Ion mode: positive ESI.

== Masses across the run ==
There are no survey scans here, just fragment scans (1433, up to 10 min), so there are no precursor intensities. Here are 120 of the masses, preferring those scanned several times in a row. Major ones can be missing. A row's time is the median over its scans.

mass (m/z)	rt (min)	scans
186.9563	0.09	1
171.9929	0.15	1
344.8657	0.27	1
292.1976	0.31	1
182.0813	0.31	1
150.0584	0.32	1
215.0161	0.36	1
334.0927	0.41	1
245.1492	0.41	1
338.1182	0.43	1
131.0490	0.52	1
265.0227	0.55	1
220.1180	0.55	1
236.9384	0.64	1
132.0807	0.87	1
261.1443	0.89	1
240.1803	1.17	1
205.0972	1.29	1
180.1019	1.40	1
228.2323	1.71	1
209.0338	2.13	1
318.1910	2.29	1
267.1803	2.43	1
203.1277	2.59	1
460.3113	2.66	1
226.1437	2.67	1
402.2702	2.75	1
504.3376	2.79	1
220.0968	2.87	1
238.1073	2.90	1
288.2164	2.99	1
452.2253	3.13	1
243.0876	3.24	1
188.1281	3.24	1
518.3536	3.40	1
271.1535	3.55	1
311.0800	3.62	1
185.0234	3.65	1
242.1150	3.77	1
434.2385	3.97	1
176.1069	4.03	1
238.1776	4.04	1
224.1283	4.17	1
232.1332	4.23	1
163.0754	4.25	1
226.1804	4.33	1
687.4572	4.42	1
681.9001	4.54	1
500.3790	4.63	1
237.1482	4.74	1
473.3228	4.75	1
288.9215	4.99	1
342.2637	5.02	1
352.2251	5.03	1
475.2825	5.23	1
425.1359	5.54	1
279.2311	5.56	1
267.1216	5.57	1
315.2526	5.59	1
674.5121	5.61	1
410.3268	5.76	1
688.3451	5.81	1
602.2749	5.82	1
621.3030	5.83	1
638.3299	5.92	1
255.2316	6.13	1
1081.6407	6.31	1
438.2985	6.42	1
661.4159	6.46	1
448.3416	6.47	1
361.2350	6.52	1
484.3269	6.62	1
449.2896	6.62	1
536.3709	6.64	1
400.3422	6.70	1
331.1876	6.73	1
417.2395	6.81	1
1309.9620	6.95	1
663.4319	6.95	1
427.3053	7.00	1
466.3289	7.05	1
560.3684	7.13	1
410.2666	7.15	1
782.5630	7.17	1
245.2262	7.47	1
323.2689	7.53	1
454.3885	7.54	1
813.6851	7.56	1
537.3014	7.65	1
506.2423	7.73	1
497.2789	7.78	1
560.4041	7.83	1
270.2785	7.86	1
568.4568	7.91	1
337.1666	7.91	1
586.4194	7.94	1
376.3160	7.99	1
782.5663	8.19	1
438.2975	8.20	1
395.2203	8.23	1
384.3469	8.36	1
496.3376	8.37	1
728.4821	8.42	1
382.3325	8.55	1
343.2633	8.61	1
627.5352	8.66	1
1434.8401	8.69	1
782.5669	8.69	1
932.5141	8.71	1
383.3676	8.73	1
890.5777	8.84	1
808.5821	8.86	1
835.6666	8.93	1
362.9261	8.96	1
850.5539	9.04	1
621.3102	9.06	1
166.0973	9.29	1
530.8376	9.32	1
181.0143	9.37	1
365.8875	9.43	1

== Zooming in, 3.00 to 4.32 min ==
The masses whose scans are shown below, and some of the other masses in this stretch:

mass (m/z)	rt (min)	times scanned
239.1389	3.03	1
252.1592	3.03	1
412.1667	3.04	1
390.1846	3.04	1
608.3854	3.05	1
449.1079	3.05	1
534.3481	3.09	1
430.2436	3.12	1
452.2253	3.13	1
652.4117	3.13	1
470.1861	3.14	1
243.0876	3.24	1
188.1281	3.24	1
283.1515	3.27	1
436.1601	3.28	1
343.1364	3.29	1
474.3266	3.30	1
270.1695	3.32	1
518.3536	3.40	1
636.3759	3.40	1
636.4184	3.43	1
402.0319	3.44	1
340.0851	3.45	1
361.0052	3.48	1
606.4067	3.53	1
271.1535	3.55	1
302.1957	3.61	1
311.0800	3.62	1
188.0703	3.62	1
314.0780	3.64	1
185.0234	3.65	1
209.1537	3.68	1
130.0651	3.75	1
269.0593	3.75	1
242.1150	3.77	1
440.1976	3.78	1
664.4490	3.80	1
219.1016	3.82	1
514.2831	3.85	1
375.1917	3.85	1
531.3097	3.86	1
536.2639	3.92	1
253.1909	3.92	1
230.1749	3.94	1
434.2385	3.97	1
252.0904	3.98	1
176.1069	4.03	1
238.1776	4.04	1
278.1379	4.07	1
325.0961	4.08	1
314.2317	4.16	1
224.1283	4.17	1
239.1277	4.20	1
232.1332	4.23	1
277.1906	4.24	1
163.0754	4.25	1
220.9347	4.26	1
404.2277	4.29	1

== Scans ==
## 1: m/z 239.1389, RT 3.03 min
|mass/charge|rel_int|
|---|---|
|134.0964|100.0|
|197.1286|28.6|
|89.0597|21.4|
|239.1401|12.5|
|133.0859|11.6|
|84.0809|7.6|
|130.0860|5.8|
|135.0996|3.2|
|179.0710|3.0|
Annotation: Ion formula probably C12H19N2O3+.
Annotated peaks:
- 84.0809: C5H10N+
- 130.0860: C6H12NO2+
- 134.0964: C9H12N+
- 197.1286: C10H17N2O2+ loss of C2H2O
- 239.1401: precursor
Ranked candidates for C12H18N2O3 [M+H]+:
- 0.17 CC(=O)NC(CCCCn1cccc1)C(=O)O (in silico)
- 0.83 something else

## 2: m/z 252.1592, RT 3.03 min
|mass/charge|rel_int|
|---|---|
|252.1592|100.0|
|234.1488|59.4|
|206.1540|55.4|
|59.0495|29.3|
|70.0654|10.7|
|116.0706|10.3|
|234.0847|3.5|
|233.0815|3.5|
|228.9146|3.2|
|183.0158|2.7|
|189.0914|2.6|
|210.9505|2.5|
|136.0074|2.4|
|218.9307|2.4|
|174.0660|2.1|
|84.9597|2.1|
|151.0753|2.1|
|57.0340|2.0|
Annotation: Ion C14H22NO3+, likely [M+H]+ of C14H21NO3; structure open.
Annotated peaks:
- 59.0495: C3H7O+
- 70.0654: C4H8N+
- 116.0706: C5H10NO2+
- 189.0914: C12H13O2+
- 206.1540: C13H20NO+ loss of CH2O2
- 234.1488: C14H20NO2+ loss of H2O
- 252.1592: precursor
Ranked candidates for C14H21NO3 [M+H]+:
- 0.10 CC(C)CC(NCCc1ccc(O)cc1)C(=O)O
- 0.06 8-(5-hydroxy-6-methyl-2-pyridinyl)octanoic acid, Cc1nc(CCCCCCCC(=O)O)ccc1O
- 0.05 2-[(2-hydroxy-2-phenylethyl)amino]-4-methylpentanoic acid, CC(C)CC(NCC(O)c1ccccc1)C(=O)O
- 0.79 something else

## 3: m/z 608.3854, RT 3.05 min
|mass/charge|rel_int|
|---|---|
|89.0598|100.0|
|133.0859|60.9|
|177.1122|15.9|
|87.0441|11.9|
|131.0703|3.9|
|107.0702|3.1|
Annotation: Formula C26H54O14, ion [M+NH4]+. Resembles HO-PEG13-OH (O(CCOCCOCCOCCOCCOCCO)CCOCCOCCOCCOCCOCCOCCO) but not peak for peak; possibly an isomer.
Annotated peaks:
- 87.0441: C4H7O2+
- 89.0598: C4H9O2+
- 133.0859: C6H13O3+
- 177.1122: C8H17O4+

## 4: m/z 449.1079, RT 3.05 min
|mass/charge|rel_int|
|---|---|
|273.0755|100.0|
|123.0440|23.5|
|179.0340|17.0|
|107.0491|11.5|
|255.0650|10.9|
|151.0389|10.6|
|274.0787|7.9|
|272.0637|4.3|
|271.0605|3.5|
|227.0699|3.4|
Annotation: Ion formula C21H21O11+; adduct and structure open.
Annotated peaks:
- 107.0491: C7H7O+
- 123.0440: C7H7O2+
- 151.0389: C8H7O3+
- 179.0340: C9H7O4+
- 255.0650: C15H11O4+
- 273.0755: C15H13O5+

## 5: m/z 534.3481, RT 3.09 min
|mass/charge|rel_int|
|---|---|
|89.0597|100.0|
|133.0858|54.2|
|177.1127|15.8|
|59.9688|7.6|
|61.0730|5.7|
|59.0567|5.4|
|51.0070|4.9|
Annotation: Ion C23H52NO12+, likely [M+NH4]+ of C23H48O12; structure open.
Annotated peaks:
- 89.0597: C4H9O2+
- 133.0858: C6H13O3+
- 177.1127: C8H17O4+

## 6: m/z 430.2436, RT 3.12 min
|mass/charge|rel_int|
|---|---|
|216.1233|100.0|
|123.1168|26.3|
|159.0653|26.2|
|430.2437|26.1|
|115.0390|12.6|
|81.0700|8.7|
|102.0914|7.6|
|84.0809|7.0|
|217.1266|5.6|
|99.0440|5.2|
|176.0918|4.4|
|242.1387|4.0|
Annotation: Ion formula C21H36NO8+; adduct and structure open.
Annotated peaks:
- 81.0700: C6H9+
- 84.0809: C5H10N+
- 99.0440: C5H7O2+
- 102.0914: C5H12NO+
- 115.0390: C5H7O3+
- 123.1168: C9H15+
- 159.0653: C7H11O4+
- 176.0918: C7H14NO4+
- 216.1233: C10H18NO4+
- 242.1387: C12H20NO4+
- 430.2437: precursor

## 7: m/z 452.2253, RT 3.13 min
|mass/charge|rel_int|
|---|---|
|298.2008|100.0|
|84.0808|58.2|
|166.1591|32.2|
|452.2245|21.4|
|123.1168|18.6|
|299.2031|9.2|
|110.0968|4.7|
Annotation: Tentatively COC(=O)CCC(=O)OCCN1C(C)(C)CC(OC(=O)CCC(=O)OC)CC1(C)C (C21H35NO8, [M+Na]+).
Annotated peaks:
- 84.0808: C5H10N+
- 110.0968: C7H12N+
- 123.1168: C9H15+
- 166.1591: C11H20N+
- 298.2008: C16H28NO4+
- 452.2245: precursor
Ranked candidates for C21H35NO8 [M+Na]+:
- 0.52 COC(=O)CCC(=O)OCCN1C(C)(C)CC(OC(=O)CCC(=O)OC)CC1(C)C
- 0.48 something else

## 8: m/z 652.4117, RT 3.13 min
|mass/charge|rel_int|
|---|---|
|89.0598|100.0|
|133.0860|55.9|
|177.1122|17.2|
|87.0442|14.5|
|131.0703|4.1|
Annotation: C28H58O15, [M+NH4]+: HO-PEG14-OH or an isomer (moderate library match). OCCOCCOCCOCCOCCOCCOCCOCCOCCOCCOCCOCCOCCOCCO.
Annotated peaks:
- 87.0442: C4H7O2+
- 89.0598: C4H9O2+
- 131.0703: C6H11O3+
- 133.0860: C6H13O3+
- 177.1122: C8H17O4+

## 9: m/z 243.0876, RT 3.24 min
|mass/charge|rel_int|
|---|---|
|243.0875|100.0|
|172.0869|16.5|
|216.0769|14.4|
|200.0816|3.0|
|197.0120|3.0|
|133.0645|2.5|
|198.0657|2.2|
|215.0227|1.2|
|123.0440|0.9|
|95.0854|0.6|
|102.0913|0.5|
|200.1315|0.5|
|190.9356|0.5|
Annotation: C12H10N4O2, seen as [M+H]+; assigned to lumichrome, Cc1cc2nc3[nH]c(=O)[nH]c(=O)c3nc2cc1C.
Annotated peaks:
- 123.0440: C7H7O2+
- 133.0645: C9H9O+
- 172.0869: C10H10N3+ loss of C2HNO2
- 198.0657: C11H8N3O+ loss of CH3NO
- 200.0816: C11H10N3O+ loss of HNCO
- 216.0769: C11H10N3O2+ loss of HCN
- 243.0875: precursor
Ranked candidates for C12H10N4O2 [M+H]+:
- 0.91 lumichrome, Cc1cc2nc3[nH]c(=O)[nH]c(=O)c3nc2cc1C
- 0.09 something else

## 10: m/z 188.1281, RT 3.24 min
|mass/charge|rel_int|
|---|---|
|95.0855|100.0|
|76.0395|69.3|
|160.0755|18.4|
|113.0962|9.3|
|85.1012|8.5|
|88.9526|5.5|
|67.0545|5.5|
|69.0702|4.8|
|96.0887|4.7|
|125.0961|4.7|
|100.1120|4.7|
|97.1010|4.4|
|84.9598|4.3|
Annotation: Ion C9H18NO3+, likely [M+H]+ of C9H17NO3; structure open. Likely class: Carboxylic acids and derivatives.
Annotated peaks:
- 67.0545: C5H7+
- 69.0702: C5H9+
- 76.0395: C2H6NO2+
- 85.1012: C6H13+
- 95.0855: C7H11+ loss of C2H7NO3
- 97.1010: C7H13+ loss of C2H5NO3
- 100.1120: C6H14N+ loss of C3H4O3
- 113.0962: C7H13O+ loss of C2H5NO2
- 125.0961: C8H13O+ loss of CH5NO2
Ranked candidates for C9H17NO3 [M+H]+:
- 0.47 N-Heptanoylglycine, CCCCCCC(=O)NCC(=O)O
- 0.14 4-methylhexanoylglycine, CCC(C)CCC(=O)NCC(=O)O
- 0.04 CC(C)CCCC(=O)NCC(=O)O (in silico)
- 0.35 something else

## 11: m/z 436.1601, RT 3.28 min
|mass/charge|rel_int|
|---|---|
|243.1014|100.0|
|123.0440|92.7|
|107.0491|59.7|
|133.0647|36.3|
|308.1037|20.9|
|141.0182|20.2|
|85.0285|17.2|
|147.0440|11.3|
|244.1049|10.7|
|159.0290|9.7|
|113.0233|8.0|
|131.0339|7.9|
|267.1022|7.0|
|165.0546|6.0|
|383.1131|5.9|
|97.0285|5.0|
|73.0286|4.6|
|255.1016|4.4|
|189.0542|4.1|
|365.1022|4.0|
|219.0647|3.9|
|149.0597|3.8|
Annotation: Ion C21H26NO9+, likely [M+NH4]+ of C21H22O9; structure open.
Annotated peaks:
- 73.0286: C3H5O2+
- 85.0285: C4H5O2+
- 97.0285: C5H5O2+
- 107.0491: C7H7O+
- 113.0233: C5H5O3+
- 123.0440: C7H7O2+
- 131.0339: C5H7O4+
- 133.0647: C9H9O+
- 141.0182: C6H5O4+
- 147.0440: C9H7O2+
- 159.0290: C6H7O5+
- 165.0546: C9H9O3+
- 189.0542: C11H9O3+
- 243.1014: C15H15O3+
- 255.1016: C16H15O3+
- 267.1022: C17H15O3+
- 308.1037: C19H16O4+•
- 383.1131: C21H19O7+ loss of 2 H2O + NH3
Ranked candidates for C21H22O9 [M+NH4]+:
- 0.27 Equol 7-O-glucuronide, O=C(O)C1OC(Oc2ccc3c(c2)OCC(c2ccc(O)cc2)C3)C(O)C(O)C1O
- 0.09 Equol 4'-O-glucuronide, O=C(O)C1OC(Oc2ccc(C3COc4cc(O)ccc4C3)cc2)C(O)C(O)C1O
- 0.64 something else

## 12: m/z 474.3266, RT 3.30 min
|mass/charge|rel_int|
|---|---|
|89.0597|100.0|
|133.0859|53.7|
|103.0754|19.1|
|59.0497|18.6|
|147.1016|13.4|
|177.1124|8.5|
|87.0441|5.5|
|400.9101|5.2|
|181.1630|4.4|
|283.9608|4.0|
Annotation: Ion C21H48NO10+, likely [M+NH4]+ of C21H44O10; structure open.
Annotated peaks:
- 59.0497: C3H7O+
- 87.0441: C4H7O2+
- 89.0597: C4H9O2+
- 103.0754: C5H11O2+
- 133.0859: C6H13O3+
- 147.1016: C7H15O3+
- 177.1124: C8H17O4+
Ranked candidates for C21H44O10 [M+NH4]+:
- 0.12 CCOCCOCCOCCOCCOCCOCCOCCOCCOCCOC
- 0.88 something else

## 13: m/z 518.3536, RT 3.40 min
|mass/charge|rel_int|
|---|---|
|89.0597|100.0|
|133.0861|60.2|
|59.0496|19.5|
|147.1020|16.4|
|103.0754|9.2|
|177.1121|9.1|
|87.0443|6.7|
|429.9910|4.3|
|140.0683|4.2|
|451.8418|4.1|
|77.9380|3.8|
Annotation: Ion C23H52NO11+, likely [M+NH4]+ of C23H48O11; structure open.
Annotated peaks:
- 59.0496: C3H7O+
- 87.0443: C4H7O2+
- 89.0597: C4H9O2+
- 103.0754: C5H11O2+
- 133.0861: C6H13O3+
- 147.1020: C7H15O3+
- 177.1121: C8H17O4+

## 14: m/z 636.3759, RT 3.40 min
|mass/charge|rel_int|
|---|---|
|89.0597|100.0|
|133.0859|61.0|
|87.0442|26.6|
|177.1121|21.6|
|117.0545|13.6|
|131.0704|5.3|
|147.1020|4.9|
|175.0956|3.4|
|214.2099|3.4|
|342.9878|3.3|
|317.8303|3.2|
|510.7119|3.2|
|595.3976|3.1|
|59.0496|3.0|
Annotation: Ion C27H58NO15+, likely [M+NH4]+ of C27H54O15; structure open.
Annotated peaks:
- 87.0442: C4H7O2+
- 89.0597: C4H9O2+
- 117.0545: C5H9O3+
- 131.0704: C6H11O3+
- 133.0859: C6H13O3+
- 147.1020: C7H15O3+
- 177.1121: C8H17O4+
Ranked candidates for C27H54O15 [M+NH4]+:
- 0.18 O=C(O)CCOCCOCCOCCOCCOCCOCCOCCOCCOCCOCCOCCOCCO
- 0.13 COC(=O)COCCOCCOCCOCCOCCOCCOCCOCCOCCOCCOCCOCCO
- 0.05 O=COCCOCCOCCOCCOCCOCCOCCOCCOCCOCCOCCOCCOCCO (in silico)
- 0.64 something else

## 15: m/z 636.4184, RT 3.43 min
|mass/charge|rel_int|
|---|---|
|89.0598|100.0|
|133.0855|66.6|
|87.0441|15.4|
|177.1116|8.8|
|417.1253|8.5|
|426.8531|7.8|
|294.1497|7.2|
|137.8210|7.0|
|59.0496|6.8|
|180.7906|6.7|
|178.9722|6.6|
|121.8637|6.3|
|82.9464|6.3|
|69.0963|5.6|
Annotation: Ion C28H62NO14+, likely [M+NH4]+ of C28H58O14; structure open.
Annotated peaks:
- 59.0496: C3H7O+
- 87.0441: C4H7O2+
- 89.0598: C4H9O2+
- 133.0855: C6H13O3+
- 177.1116: C8H17O4+
- 294.1497: C19H20NO2+
Ranked candidates for C28H58O14 [M+NH4]+:
- 0.19 CCOCCOCCOCCOCCOCCOCCOCCOCCOCCOCCOCCOCCOCCO
- 0.13 OCCOCCOCCOCCOCCOCCOCCCCOCCOCCOCCOCCOCCOCCO (in silico)
- 0.68 something else

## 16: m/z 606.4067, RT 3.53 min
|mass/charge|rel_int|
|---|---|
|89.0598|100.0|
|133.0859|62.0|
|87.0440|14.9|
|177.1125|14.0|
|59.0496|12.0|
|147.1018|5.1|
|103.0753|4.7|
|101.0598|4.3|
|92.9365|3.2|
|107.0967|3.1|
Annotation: Ion C27H60NO13+, likely [M+NH4]+ of C27H56O13; structure open.
Annotated peaks:
- 59.0496: C3H7O+
- 87.0440: C4H7O2+
- 89.0598: C4H9O2+
- 101.0598: C5H9O2+
- 103.0753: C5H11O2+
- 133.0859: C6H13O3+
- 147.1018: C7H15O3+
- 177.1125: C8H17O4+

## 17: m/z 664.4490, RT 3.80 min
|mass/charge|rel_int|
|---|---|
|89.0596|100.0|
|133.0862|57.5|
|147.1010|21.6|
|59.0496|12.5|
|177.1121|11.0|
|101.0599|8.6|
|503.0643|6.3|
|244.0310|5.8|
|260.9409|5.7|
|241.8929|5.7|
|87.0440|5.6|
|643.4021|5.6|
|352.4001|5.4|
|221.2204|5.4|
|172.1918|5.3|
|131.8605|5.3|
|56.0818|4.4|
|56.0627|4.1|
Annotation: Ion C30H66NO14+, likely [M+NH4]+ of C30H62O14; structure open.
Annotated peaks:
- 59.0496: C3H7O+
- 87.0440: C4H7O2+
- 89.0596: C4H9O2+
- 101.0599: C5H9O2+
- 133.0862: C6H13O3+
- 147.1010: C7H15O3+
- 177.1121: C8H17O4+
Ranked candidates for C30H62O14 [M+NH4]+:
- 0.10 CCCCOCCOCCOCCOCCOCCOCCOCCOCCOCCOCCOCCOCCOCCO (in silico)
- 0.06 CC(C)COCCOCCOCCOCCOCCOCCOCCOCCOCCOCCOCCOCCOCCO
- 0.04 CC(C)(C)OCCOCCOCCOCCOCCOCCOCCOCCOCCOCCOCCOCCOCCO (in silico)
- 0.80 something else

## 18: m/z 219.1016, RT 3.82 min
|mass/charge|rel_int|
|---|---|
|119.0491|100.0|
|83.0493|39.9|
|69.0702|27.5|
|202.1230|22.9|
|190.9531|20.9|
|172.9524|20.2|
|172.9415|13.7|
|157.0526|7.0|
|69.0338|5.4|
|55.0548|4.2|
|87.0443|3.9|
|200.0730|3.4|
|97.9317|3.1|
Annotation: Ion formula C13H15O3+; adduct and structure open.
Annotated peaks:
- 55.0548: C4H7+
- 69.0338: C4H5O+
- 69.0702: C5H9+
- 83.0493: C5H7O+
- 119.0491: C8H7O+
Ranked candidates for C13H16O4 [M+H-H2O]+:
- 0.10 [(2R,3R)-3-hydroxyoxolan-2-yl]methyl 4-methylbenzoate, Cc1ccc(C(=O)OCC2OCCC2O)cc1
- 0.90 something else

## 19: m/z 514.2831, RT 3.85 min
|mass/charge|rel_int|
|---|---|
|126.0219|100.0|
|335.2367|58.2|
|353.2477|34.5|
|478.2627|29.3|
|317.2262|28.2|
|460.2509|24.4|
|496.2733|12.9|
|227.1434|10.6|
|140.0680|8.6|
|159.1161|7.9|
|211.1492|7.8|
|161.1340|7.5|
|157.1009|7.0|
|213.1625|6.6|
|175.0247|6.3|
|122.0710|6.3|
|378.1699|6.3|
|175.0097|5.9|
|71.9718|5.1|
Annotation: Tentatively 7-oxo-taurodeoxycholate, CC(CCC(=O)NCCS(=O)(=O)O)C1CCC2C3C(=O)CC4CC(O)CCC4(C)C3CC(O)C12C or a related isomer (C26H43NO7S, [M+H]+).
Annotated peaks:
- 126.0219: C2H8NO3S+
- 157.1009: C12H13+
- 159.1161: C12H15+
- 175.0247: C6H7O6+
- 227.1434: C16H19O+
- 317.2262: C24H29+
- 335.2367: C24H31O+
- 353.2477: C24H33O2+
- 460.2509: C26H38NO4S+ loss of 3 H2O
- 478.2627: C26H40NO5S+ loss of 2 H2O
- 496.2733: C26H42NO6S+ loss of H2O
Ranked candidates for C26H43NO7S [M+H]+:
- 0.18 7-oxo-taurodeoxycholate, CC(CCC(=O)NCCS(=O)(=O)O)C1CCC2C3C(=O)CC4CC(O)CCC4(C)C3CC(O)C12C
- 0.06 CC(CCC(=O)NCCS(=O)(=O)O)C1CCC2C3C(=O)C(O)C4CC(O)CCC4(C)C3CCC12C (in silico)
- 0.76 something else

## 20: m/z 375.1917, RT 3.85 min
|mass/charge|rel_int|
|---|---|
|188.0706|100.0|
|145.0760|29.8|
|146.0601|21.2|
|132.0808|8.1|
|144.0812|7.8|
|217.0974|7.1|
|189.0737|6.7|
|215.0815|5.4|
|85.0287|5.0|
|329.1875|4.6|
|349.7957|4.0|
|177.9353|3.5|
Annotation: Ion formula probably C20H27N2O5+.
Annotated peaks:
- 85.0287: C4H5O2+
- 132.0808: C9H10N+
- 144.0812: C10H10N+
- 145.0760: C9H9N2+
- 146.0601: C9H8NO+
- 188.0706: C11H10NO2+
- 215.0815: C12H11N2O2+
- 217.0974: C12H13N2O2+
Ranked candidates for C20H26N2O5 [M+H]+:
- 0.14 O=C(O)CCCCCCCC(=O)NC(Cc1c[nH]c2ccccc12)C(=O)O (in silico)
- 0.86 something else

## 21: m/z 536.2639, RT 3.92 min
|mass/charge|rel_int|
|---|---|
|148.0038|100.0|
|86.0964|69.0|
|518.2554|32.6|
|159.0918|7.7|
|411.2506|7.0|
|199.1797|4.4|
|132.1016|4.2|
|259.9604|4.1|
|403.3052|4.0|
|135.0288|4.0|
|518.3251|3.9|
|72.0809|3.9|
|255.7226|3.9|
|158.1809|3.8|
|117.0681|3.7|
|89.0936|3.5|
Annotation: Comes out with scan 19, and the two masses fit one molecule, C26H43NO7S, as [M+H]+ there and [M+Na]+ here. That would make the ion C26H43NNaO7S+.
Annotated peaks:
- 86.0964: C5H12N+
- 132.1016: C6H14NO2+
- 411.2506: C24H36NaO4+
- 518.2554: C26H41NNaO6S+ loss of H2O

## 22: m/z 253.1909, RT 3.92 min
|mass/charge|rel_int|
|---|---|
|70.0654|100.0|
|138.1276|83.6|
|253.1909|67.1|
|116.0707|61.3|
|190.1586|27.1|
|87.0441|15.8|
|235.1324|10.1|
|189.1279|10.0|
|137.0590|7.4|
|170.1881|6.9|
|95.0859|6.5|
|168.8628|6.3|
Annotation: Ion formula probably C14H25N2O2+. Likely class: Carboxylic acids and derivatives.
Annotated peaks:
- 70.0654: C4H8N+
- 87.0441: C4H7O2+
- 95.0859: C7H11+
- 116.0707: C5H10NO2+
- 137.0590: C8H9O2+
- 138.1276: C9H16N+
- 189.1279: C13H17O+
- 190.1586: C13H20N+ loss of CH5NO2
- 253.1909: precursor

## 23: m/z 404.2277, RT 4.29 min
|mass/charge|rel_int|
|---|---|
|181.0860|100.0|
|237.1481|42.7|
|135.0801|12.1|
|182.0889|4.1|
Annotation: Candidate ion formulas, none certain: C19H34NO8+, score 0.77. The first would be C19H30O8 as [M+NH4]+. Under C19H34NO8+: assigned ions: 237.1481 C14H21O3+, 181.0860 C10H13O3+, 135.0801 C9H11O+. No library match.

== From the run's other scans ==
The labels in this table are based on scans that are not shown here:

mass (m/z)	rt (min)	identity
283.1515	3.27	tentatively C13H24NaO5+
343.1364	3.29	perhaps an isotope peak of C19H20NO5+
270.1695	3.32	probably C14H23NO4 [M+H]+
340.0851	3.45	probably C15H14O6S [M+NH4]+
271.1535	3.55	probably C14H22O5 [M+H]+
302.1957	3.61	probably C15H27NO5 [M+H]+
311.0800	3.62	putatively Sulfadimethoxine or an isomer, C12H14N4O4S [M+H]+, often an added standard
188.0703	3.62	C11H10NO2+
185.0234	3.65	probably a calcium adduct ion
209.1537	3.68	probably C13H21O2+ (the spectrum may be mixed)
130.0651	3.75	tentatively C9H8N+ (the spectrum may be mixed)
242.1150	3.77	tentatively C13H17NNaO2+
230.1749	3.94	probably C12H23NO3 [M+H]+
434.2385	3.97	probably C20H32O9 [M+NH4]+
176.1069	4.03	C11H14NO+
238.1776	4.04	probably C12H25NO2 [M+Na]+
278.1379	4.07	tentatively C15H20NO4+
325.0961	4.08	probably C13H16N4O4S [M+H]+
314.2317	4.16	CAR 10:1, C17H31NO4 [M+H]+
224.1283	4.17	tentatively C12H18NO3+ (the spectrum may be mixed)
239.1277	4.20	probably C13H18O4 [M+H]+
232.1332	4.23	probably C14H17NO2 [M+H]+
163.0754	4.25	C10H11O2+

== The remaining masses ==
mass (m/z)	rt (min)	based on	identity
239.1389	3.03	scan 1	tentatively C12H19N2O3+
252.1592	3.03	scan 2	probably C14H21NO3 [M+H]+
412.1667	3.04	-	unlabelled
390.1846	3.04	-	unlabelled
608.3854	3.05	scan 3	tentatively HO-PEG13-OH or an isomer, C26H54O14 [M+NH4]+, usually a lab contaminant
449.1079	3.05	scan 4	C21H21O11+
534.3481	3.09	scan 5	probably C23H48O12 [M+NH4]+
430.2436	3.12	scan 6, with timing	probably [M+H]+ of the molecule that gives 452.2253 (C21H35NO8), usually a lab contaminant
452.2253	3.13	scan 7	tentatively COC(=O)CCC(=O)OCCN1C(C)(C)CC(OC(=O)CCC(=O)OC)CC1(C)C, C21H35NO8 [M+Na]+, usually a lab contaminant
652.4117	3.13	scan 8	tentatively HO-PEG14-OH or an isomer, C28H58O15 [M+NH4]+, usually a lab contaminant
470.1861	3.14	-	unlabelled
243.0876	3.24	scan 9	lumichrome, C12H10N4O2 [M+H]+
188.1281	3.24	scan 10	probably C9H17NO3 [M+H]+
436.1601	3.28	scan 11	probably C21H22O9 [M+NH4]+
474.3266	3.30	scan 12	probably C21H44O10 [M+NH4]+
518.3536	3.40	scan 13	probably C23H48O11 [M+NH4]+
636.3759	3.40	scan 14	probably C27H54O15 [M+NH4]+
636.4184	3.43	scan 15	probably C28H58O14 [M+NH4]+
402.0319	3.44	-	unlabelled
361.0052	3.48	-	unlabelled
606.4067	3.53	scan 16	probably C27H56O13 [M+NH4]+
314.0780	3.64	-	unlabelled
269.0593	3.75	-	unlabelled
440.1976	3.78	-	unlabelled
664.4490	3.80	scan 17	probably C30H62O14 [M+NH4]+
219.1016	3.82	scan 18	C13H15O3+
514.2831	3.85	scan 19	tentatively 7-oxo-taurodeoxycholate or an isomer, C26H43NO7S [M+H]+
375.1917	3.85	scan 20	tentatively C20H27N2O5+
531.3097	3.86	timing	probably [M+NH4]+ of the molecule that gives 514.2831 (tentatively 7-oxo-taurodeoxycholate or an isomer)
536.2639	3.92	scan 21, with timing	probably [M+Na]+ of the molecule that gives 514.2831 (tentatively 7-oxo-taurodeoxycholate or an isomer)
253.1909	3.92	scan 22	tentatively C14H25N2O2+
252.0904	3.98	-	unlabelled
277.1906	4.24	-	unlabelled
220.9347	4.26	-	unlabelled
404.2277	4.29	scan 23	unlabelled

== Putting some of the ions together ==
- At 3.13 min, 2 masses probably come from one molecule, tentatively COC(=O)CCC(=O)OCCN1C(C)(C)CC(OC(=O)CCC(=O)OC)CC1(C)C (C21H35NO8), usually a lab contaminant: 452.2253 [M+Na]+ and 430.2436 [M+H]+.
- At 3.85 min, 3 masses probably come from one molecule, tentatively 7-oxo-taurodeoxycholate or an isomer (C26H43NO7S): 514.2831 [M+H]+, 536.2639 [M+Na]+ and 531.3097 [M+NH4]+.